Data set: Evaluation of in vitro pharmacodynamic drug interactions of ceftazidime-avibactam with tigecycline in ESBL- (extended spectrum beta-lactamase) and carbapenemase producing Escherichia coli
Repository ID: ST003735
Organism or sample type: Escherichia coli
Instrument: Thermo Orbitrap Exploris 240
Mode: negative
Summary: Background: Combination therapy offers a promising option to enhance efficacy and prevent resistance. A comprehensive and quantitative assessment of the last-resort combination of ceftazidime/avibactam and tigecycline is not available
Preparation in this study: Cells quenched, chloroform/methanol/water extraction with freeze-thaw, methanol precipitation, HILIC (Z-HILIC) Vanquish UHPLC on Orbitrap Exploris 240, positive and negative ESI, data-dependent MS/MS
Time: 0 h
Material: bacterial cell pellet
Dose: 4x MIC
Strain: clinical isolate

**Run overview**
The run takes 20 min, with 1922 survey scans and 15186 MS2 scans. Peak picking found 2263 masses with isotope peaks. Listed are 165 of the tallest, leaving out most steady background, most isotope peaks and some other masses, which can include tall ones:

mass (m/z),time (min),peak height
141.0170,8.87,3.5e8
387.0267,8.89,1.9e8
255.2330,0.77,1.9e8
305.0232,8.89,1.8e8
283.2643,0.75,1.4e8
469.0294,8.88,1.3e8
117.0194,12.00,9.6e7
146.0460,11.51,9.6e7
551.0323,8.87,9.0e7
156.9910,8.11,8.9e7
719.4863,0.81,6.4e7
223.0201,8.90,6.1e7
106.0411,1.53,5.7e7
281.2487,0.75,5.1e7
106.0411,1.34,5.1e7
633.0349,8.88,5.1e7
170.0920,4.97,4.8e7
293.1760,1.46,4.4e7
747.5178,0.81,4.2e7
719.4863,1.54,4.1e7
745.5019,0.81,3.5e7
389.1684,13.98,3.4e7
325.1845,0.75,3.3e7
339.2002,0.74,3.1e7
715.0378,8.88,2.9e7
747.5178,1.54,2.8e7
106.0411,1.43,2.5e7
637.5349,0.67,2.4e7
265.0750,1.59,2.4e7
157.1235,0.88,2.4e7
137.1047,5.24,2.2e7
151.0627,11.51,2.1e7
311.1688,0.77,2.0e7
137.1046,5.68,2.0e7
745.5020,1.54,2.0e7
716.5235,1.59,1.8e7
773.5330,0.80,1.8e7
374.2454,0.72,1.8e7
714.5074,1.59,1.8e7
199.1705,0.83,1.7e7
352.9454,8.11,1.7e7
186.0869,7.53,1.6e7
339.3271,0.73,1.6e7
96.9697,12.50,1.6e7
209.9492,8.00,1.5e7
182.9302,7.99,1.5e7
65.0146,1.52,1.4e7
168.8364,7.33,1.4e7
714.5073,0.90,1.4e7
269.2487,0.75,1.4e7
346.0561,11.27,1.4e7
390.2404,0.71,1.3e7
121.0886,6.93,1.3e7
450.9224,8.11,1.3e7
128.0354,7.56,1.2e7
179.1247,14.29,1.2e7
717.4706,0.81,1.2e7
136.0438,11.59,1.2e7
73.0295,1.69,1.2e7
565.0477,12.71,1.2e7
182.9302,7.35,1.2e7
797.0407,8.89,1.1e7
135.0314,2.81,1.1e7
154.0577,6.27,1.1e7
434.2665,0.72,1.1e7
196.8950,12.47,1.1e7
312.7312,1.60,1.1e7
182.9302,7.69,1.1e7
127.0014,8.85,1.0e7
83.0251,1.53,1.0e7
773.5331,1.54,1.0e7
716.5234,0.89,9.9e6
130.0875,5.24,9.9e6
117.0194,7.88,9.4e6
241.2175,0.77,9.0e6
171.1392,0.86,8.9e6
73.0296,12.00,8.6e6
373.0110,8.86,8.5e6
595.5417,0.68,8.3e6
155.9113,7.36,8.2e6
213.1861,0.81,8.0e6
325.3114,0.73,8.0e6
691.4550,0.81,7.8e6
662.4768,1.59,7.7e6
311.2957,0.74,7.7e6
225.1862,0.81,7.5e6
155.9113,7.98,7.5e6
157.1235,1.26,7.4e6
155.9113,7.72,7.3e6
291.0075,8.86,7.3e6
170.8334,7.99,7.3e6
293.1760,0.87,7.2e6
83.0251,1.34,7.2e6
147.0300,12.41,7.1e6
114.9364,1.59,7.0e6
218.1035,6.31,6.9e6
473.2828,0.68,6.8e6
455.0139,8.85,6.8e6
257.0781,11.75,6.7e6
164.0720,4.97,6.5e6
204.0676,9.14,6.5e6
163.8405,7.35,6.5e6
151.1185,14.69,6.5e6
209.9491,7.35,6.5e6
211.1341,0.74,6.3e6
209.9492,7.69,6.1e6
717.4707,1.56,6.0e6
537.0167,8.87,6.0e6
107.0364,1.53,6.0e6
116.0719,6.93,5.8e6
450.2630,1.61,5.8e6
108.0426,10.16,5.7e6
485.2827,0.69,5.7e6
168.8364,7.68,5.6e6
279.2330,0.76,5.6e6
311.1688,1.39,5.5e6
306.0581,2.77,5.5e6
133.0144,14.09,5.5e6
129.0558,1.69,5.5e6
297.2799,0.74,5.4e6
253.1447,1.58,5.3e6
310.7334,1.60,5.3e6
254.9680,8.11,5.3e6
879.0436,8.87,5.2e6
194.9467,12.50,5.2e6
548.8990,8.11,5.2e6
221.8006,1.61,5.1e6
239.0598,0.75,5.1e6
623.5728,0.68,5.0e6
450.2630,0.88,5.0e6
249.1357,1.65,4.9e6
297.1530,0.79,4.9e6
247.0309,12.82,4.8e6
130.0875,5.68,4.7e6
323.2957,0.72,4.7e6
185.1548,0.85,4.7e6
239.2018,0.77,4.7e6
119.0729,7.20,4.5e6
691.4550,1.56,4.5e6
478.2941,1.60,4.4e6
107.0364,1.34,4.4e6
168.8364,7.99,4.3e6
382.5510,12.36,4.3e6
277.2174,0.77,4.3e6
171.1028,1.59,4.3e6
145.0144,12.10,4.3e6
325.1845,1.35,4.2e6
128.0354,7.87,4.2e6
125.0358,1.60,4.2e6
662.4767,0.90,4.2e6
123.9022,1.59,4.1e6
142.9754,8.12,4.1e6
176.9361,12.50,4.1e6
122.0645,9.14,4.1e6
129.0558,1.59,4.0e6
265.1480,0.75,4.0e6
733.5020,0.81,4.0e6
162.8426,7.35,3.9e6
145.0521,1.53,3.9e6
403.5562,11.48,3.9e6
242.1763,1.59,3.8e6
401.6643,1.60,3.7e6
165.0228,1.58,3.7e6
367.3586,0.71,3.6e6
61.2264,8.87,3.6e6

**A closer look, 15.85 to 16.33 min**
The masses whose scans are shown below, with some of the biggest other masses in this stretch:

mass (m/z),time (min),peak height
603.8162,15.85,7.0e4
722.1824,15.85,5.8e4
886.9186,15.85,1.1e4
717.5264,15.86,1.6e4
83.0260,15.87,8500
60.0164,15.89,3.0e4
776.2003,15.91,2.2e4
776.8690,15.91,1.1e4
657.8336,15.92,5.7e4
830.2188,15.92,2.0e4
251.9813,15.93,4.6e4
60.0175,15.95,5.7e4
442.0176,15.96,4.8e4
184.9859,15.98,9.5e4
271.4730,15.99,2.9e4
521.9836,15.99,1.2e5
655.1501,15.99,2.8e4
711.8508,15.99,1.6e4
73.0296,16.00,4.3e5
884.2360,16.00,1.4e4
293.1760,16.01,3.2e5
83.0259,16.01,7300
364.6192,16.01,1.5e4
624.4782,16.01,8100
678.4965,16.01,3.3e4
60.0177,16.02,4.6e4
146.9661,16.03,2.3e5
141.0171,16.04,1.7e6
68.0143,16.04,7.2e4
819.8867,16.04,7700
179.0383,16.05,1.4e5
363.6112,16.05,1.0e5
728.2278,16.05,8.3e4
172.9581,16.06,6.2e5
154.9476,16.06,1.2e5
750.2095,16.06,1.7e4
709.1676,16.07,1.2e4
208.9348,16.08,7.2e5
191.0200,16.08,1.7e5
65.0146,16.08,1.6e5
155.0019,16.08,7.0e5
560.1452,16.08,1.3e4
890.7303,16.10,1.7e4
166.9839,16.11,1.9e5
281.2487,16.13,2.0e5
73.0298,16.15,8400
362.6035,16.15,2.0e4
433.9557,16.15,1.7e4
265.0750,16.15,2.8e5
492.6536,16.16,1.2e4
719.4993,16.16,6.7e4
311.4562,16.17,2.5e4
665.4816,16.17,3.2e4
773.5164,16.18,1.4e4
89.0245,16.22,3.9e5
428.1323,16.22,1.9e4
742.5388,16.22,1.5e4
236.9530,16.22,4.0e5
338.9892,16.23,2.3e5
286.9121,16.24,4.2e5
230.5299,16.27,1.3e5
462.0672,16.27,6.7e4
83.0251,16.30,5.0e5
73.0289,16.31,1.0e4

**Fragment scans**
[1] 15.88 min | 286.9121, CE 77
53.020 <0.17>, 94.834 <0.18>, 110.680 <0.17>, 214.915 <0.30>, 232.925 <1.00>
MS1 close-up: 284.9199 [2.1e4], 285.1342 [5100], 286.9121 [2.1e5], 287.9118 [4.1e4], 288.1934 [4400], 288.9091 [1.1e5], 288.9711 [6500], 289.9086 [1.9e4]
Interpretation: Likely inorganic or metal-containing ion. A better scan would help confirm this.

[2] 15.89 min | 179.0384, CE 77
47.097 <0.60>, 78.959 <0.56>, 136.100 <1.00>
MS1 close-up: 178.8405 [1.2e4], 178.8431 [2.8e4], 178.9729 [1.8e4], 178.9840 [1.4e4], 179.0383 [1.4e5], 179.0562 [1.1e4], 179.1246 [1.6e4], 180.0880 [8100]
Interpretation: Likely inorganic or metal-containing ion. A better scan would help confirm this.

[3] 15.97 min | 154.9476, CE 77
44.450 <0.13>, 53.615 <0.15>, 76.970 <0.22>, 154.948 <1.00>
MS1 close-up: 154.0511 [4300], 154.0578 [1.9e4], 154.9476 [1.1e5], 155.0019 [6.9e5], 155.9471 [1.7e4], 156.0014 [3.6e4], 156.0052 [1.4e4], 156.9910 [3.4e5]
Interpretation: Best ion formula, uncertain: C2H3O4S2-. A better scan would help confirm this. The spectrum may be mixed.

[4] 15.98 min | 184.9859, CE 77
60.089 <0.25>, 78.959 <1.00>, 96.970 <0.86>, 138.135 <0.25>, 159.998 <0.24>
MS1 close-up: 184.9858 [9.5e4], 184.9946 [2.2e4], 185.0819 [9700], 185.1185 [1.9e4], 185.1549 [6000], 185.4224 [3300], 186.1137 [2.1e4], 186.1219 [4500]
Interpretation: [M-H]- of C3H7O7P; a weak lead is 3-phosphoglyceric acid, O=C(O)C(O)COP(=O)(O)O or something close to it.
Peak formulas, by exact mass: 96.970 H2O4P- (loss of C3H4O3); 78.959 O3P-
Candidates for C3H7O7P [M-H]-, with the chance of each: 3-phosphoglyceric acid, O=C(O)C(O)COP(=O)(O)O: 41%; 2-phosphoglyceric acid, O=C(O)C(CO)OP(=O)(O)O: 24%; (3,3-dihydroxy-2-oxopropyl) dihydrogen phosphate, O=C(COP(=O)(O)O)C(O)O: 4%; not listed: 31%

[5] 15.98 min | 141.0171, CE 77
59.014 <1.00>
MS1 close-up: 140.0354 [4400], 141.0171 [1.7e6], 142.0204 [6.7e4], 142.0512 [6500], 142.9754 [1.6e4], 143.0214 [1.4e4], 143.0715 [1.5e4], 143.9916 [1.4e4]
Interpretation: Best ion formula, uncertain: C4H6NaO4-. This ion alone may not settle the call.
Peak formulas, by exact mass: 59.014 C2H3O2- (loss of C2H3NaO2)

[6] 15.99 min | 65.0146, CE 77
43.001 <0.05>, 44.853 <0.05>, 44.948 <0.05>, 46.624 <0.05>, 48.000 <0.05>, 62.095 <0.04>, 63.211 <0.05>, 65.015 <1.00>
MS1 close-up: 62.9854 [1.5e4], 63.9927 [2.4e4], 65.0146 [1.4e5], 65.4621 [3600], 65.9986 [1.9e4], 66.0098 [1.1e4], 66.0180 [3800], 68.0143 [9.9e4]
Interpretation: Likely formula C3H2N2 ([M-H]-, ion C3HN2-).

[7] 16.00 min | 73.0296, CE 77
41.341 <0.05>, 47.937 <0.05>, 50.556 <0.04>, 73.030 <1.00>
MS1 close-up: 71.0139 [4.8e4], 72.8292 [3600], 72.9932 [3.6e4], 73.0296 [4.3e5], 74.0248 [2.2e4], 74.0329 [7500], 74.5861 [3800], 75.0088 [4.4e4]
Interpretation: Composition C3H5O2-; not identified further. A better scan would help confirm this.

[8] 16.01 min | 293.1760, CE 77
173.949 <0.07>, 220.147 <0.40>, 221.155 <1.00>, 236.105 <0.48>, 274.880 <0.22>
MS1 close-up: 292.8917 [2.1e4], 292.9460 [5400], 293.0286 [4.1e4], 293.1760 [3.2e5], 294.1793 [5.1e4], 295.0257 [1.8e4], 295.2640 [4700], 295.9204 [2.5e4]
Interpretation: Formula candidates: C17H25O4- 0.90. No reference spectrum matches.

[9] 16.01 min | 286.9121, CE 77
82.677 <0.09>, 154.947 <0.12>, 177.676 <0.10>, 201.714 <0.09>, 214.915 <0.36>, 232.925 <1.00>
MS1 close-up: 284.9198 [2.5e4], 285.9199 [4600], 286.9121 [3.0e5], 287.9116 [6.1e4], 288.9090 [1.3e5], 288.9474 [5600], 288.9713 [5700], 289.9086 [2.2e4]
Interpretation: Likely inorganic or metal-containing ion. A better scan would help confirm this.

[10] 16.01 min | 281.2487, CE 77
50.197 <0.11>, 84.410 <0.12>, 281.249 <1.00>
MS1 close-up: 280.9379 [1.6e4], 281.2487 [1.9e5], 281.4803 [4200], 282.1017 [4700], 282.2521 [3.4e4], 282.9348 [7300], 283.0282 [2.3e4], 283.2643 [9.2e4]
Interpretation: Composition C18H33O2-; not identified further. A better scan would help confirm this.

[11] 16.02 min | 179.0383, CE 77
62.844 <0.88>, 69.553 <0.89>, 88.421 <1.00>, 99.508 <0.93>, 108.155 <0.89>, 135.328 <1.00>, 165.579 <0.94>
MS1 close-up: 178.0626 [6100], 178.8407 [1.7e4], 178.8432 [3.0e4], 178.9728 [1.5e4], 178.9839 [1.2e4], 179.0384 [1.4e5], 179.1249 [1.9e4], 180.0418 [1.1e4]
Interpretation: Best ion formula, uncertain: C6H11O4S-. A better scan would help confirm this. Much of the strong signal is not assigned to this ion.

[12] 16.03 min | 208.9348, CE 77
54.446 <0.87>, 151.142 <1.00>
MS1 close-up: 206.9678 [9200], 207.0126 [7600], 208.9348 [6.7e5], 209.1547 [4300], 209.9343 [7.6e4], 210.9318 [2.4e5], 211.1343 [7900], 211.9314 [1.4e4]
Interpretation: Best ion formula, uncertain: C5H3Cl2N2OS-. A better scan would help confirm this. Much of the strong signal is not assigned to this ion.

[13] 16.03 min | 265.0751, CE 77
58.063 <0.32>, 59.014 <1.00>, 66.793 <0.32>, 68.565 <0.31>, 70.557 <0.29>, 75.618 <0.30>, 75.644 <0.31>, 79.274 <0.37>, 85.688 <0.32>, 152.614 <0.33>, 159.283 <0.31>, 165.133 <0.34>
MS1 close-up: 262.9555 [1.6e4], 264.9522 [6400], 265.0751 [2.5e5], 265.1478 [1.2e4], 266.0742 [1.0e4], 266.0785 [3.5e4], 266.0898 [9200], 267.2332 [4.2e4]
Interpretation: Composition C10H17O6S-; not identified further. A better scan would help confirm this. Much of the strong signal is not assigned to this ion.

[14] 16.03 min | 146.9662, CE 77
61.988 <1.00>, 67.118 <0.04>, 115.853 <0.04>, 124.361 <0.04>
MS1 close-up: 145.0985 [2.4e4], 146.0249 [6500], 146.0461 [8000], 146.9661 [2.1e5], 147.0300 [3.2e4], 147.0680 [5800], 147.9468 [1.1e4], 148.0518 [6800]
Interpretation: Likely inorganic or metal-containing ion. A better scan would help confirm this.

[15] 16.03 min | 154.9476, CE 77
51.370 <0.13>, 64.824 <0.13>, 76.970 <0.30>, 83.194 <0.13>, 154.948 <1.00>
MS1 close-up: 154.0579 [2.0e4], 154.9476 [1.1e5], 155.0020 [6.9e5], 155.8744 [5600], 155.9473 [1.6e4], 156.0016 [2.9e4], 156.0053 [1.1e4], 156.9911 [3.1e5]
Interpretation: Best ion formula, uncertain: C2H3O4S2-. A better scan would help confirm this. The spectrum may be mixed.

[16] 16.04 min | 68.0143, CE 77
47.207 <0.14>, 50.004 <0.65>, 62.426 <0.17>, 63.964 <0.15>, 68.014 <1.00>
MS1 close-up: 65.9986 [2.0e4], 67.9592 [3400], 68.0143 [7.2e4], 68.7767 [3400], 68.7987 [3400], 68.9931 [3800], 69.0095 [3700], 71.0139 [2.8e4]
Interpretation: Likely formula C3H3NO ([M-H]-, ion C3H2NO-).
Peak formulas, by exact mass: 68.014 C3H2NO- precursor; 50.004 C3N- (loss of H2O)

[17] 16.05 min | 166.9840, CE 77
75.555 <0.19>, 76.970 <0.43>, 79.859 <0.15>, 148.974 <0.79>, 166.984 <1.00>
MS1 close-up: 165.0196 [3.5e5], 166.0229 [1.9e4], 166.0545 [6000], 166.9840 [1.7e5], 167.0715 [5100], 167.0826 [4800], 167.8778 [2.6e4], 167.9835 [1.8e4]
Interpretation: Likely inorganic or metal-containing ion.

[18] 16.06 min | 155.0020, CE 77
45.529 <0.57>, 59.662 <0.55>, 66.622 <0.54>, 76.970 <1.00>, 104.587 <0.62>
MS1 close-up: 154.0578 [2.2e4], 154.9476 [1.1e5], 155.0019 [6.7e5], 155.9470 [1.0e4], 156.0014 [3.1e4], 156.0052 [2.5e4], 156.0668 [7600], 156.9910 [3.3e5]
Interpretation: Best ion formula, uncertain: C3H7O5S-. A better scan would help confirm this.

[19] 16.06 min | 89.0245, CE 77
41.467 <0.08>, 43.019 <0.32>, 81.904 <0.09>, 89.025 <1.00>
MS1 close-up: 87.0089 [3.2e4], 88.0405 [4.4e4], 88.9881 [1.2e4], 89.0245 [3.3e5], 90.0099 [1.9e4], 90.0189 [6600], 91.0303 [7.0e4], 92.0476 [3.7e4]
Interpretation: Composition C3H5O3-; not identified further. A better scan would help confirm this.
Peak formulas, by exact mass: 89.025 C3H5O3- precursor; 43.019 C2H3O- (loss of CH2O2)

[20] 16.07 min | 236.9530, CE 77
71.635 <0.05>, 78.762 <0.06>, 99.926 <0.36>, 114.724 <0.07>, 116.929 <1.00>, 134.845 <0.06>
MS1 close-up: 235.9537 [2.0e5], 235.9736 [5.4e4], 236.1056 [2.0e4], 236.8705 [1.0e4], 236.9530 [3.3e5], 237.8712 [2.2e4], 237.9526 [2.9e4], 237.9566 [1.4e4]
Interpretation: Likely inorganic or metal-containing ion. A better scan would help confirm this.

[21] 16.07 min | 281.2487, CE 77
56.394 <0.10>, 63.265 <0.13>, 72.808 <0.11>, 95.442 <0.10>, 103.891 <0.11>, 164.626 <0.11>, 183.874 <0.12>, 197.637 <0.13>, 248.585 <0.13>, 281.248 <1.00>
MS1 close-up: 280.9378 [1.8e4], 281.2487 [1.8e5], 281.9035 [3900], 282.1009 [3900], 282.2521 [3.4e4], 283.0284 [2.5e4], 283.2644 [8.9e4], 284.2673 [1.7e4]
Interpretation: Composition C18H33O2-; not identified further. A better scan would help confirm this. Much of the strong signal is not assigned to this ion.

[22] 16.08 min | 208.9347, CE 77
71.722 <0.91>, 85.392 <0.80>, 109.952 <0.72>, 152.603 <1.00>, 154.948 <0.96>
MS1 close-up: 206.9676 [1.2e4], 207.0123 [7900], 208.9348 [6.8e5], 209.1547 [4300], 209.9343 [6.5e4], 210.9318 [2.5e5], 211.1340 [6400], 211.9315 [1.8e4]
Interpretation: Best ion formula, uncertain: C5H3Cl2N2OS-. A better scan would help confirm this. Much of the strong signal is not assigned to this ion.

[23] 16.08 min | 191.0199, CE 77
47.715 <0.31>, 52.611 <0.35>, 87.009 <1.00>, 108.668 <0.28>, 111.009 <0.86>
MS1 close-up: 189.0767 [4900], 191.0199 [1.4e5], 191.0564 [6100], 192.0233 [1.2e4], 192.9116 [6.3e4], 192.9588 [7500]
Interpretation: [M-H]- of C6H8O7; probably Citric acid, O=C(O)CC(O)(CC(=O)O)C(=O)O or a near isomer.
Peak formulas, by exact mass: 111.009 C5H3O3- (loss of CH4O4); 87.009 C3H3O3-
Candidates for C6H8O7 [M-H]-, with the chance of each: Citric acid, O=C(O)CC(O)(CC(=O)O)C(=O)O: 44%; not listed: 56%

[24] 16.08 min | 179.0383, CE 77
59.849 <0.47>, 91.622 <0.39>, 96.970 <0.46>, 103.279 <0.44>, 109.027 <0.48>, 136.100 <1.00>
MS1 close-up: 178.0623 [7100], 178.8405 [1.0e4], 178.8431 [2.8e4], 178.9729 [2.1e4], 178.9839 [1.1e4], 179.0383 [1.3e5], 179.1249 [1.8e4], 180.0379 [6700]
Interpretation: Best ion formula, uncertain: C6H11O4S-. A better scan would help confirm this. Much of the strong signal is not assigned to this ion.

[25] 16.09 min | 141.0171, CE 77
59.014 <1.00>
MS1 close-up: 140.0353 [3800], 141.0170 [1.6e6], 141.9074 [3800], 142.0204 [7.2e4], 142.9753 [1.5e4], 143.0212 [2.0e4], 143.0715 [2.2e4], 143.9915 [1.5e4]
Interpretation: Composition C4H6NaO4-; not identified further. This ion alone may not settle the call.
Peak formulas, by exact mass: 59.014 C2H3O2- (loss of C2H3NaO2)

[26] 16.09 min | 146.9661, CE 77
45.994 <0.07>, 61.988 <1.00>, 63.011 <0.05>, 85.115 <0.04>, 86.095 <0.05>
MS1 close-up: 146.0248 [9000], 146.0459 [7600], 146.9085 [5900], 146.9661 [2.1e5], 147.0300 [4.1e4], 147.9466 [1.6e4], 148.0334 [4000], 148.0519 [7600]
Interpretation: Likely inorganic or metal-containing ion. A better scan would help confirm this.

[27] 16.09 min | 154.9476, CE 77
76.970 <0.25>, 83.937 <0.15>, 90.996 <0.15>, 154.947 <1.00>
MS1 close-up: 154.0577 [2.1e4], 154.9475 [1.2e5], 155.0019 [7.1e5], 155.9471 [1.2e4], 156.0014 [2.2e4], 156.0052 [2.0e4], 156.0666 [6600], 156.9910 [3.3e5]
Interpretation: Best ion formula, uncertain: C2H3O4S2-. A better scan would help confirm this. The spectrum may be mixed.

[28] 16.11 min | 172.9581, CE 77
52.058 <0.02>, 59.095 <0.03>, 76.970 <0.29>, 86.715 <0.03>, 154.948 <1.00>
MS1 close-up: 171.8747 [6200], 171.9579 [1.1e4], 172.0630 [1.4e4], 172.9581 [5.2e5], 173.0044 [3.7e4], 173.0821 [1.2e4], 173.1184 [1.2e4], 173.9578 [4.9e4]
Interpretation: Best ion formula, uncertain: C2H5O5S2-. A better scan would help confirm this.
Peak formulas, by exact mass: 154.948 C2H3O4S2- (loss of H2O); 76.970 CHO2S- (loss of CH4O3S)

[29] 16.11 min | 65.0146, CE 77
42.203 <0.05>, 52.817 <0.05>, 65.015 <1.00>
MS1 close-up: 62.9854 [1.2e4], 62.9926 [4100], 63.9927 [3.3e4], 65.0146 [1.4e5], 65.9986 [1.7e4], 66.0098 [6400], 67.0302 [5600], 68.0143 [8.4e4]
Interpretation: Best ion formula, uncertain: C3HN2-. A better scan would help confirm this.

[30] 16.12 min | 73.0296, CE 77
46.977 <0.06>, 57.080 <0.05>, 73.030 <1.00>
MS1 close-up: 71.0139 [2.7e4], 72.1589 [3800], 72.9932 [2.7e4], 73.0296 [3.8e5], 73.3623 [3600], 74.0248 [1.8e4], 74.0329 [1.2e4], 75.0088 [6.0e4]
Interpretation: Best ion formula, uncertain: C3H5O2-. A better scan would help confirm this.

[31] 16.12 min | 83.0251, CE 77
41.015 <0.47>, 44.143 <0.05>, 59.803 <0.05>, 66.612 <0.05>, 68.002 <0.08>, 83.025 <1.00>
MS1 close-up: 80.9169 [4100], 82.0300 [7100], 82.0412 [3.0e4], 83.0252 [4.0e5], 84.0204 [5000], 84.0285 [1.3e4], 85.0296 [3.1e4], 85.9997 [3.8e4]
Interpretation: Likely formula C3H4N2O ([M-H]-, ion C3H3N2O-).
Peak formulas, by exact mass: 83.025 C3H3N2O- precursor; 68.002 C2N2O-•
Candidates for C3H4N2O [M-H]-, with the chance of each: N-cyanoacetamide, CC(=O)NC#N: 39%; not listed: 61%

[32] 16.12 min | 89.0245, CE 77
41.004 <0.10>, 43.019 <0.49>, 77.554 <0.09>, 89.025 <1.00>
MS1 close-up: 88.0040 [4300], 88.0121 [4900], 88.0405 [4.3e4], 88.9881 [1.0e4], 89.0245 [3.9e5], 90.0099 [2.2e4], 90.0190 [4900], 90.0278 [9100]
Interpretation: Composition C3H5O3-; not identified further.
Peak formulas, by exact mass: 89.025 C3H5O3- precursor; 43.019 C2H3O- (loss of CH2O2); 41.004 C2HO- (loss of CH4O2)

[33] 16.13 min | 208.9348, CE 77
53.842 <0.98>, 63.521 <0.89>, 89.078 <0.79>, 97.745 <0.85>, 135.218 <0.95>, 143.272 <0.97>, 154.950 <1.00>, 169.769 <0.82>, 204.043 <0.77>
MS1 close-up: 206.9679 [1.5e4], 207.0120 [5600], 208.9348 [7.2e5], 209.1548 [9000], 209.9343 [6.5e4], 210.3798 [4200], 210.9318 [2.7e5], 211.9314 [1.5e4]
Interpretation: Best ion formula, uncertain: C5H3Cl2N2OS-. A better scan would help confirm this. Much of the strong signal is not assigned to this ion.

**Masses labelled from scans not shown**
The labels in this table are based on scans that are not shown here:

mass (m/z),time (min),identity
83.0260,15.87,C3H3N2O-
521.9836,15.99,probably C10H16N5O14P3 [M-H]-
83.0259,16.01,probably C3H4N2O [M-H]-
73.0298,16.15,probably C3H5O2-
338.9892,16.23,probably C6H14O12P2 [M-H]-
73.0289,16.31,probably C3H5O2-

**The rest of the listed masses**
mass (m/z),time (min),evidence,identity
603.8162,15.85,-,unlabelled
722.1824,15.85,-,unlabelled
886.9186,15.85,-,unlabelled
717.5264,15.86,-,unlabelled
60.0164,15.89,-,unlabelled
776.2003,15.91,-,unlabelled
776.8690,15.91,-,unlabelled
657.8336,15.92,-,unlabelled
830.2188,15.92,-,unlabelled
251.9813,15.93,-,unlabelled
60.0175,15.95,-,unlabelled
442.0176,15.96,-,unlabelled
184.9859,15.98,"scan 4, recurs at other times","tentatively 3-phosphoglyceric acid or an isomer, C3H7O7P [M-H]- (perhaps background, or a peak's tail)"
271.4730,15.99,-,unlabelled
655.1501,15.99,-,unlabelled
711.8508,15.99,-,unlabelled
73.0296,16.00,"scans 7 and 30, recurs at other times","probably C3H5O2- (perhaps background, or a peak's tail)"
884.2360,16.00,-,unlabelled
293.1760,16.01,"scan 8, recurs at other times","unlabelled (perhaps background, or a peak's tail)"
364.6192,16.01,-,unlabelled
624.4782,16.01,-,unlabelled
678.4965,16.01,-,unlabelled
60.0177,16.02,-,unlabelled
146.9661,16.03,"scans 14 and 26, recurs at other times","probably an inorganic or metal-containing ion (perhaps background, or a peak's tail)"
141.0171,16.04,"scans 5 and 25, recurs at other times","tentatively C4H6NaO4- (perhaps background, or a peak's tail)"
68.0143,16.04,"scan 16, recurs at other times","probably C3H3NO [M-H]- (perhaps background, or a peak's tail)"
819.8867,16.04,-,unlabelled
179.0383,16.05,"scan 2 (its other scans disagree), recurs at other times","probably an inorganic or metal-containing ion (perhaps background, or a peak's tail)"
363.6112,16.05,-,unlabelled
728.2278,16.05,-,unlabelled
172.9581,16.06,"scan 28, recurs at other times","tentatively C2H5O5S2- (perhaps background, or a peak's tail)"
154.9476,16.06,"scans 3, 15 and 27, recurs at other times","tentatively C2H3O4S2- (the spectrum may be mixed) (perhaps background, or a peak's tail)"
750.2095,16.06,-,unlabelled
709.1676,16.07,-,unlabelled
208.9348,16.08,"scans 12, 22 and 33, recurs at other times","tentatively C5H3Cl2N2OS- (the spectrum may be mixed) (perhaps background, or a peak's tail)"
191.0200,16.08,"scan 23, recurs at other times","likely Citric acid or an isomer, C6H8O7 [M-H]- (perhaps background, or a peak's tail)"
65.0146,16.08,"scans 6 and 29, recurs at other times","probably C3H2N2 [M-H]- (perhaps background, or a peak's tail)"
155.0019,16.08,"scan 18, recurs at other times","tentatively C3H7O5S- (perhaps background, or a peak's tail)"
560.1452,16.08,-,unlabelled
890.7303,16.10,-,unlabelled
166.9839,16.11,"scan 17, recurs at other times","probably an inorganic or metal-containing ion (perhaps background, or a peak's tail)"
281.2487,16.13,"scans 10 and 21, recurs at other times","probably C18H33O2- (perhaps background, or a peak's tail)"
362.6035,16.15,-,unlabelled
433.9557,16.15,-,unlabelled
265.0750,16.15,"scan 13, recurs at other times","probably C10H17O6S- (the spectrum may be mixed) (perhaps background, or a peak's tail)"
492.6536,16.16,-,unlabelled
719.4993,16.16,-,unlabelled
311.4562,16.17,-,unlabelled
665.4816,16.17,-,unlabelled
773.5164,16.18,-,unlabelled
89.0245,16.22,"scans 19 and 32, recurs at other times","probably C3H5O3- (perhaps background, or a peak's tail)"
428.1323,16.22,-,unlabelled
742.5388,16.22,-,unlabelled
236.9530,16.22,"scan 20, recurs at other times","probably an inorganic or metal-containing ion (perhaps background, or a peak's tail)"
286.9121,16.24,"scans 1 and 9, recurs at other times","probably an inorganic or metal-containing ion (perhaps background, or a peak's tail)"
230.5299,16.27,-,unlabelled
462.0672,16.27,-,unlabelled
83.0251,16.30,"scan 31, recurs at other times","probably C3H4N2O [M-H]- (perhaps background, or a peak's tail)"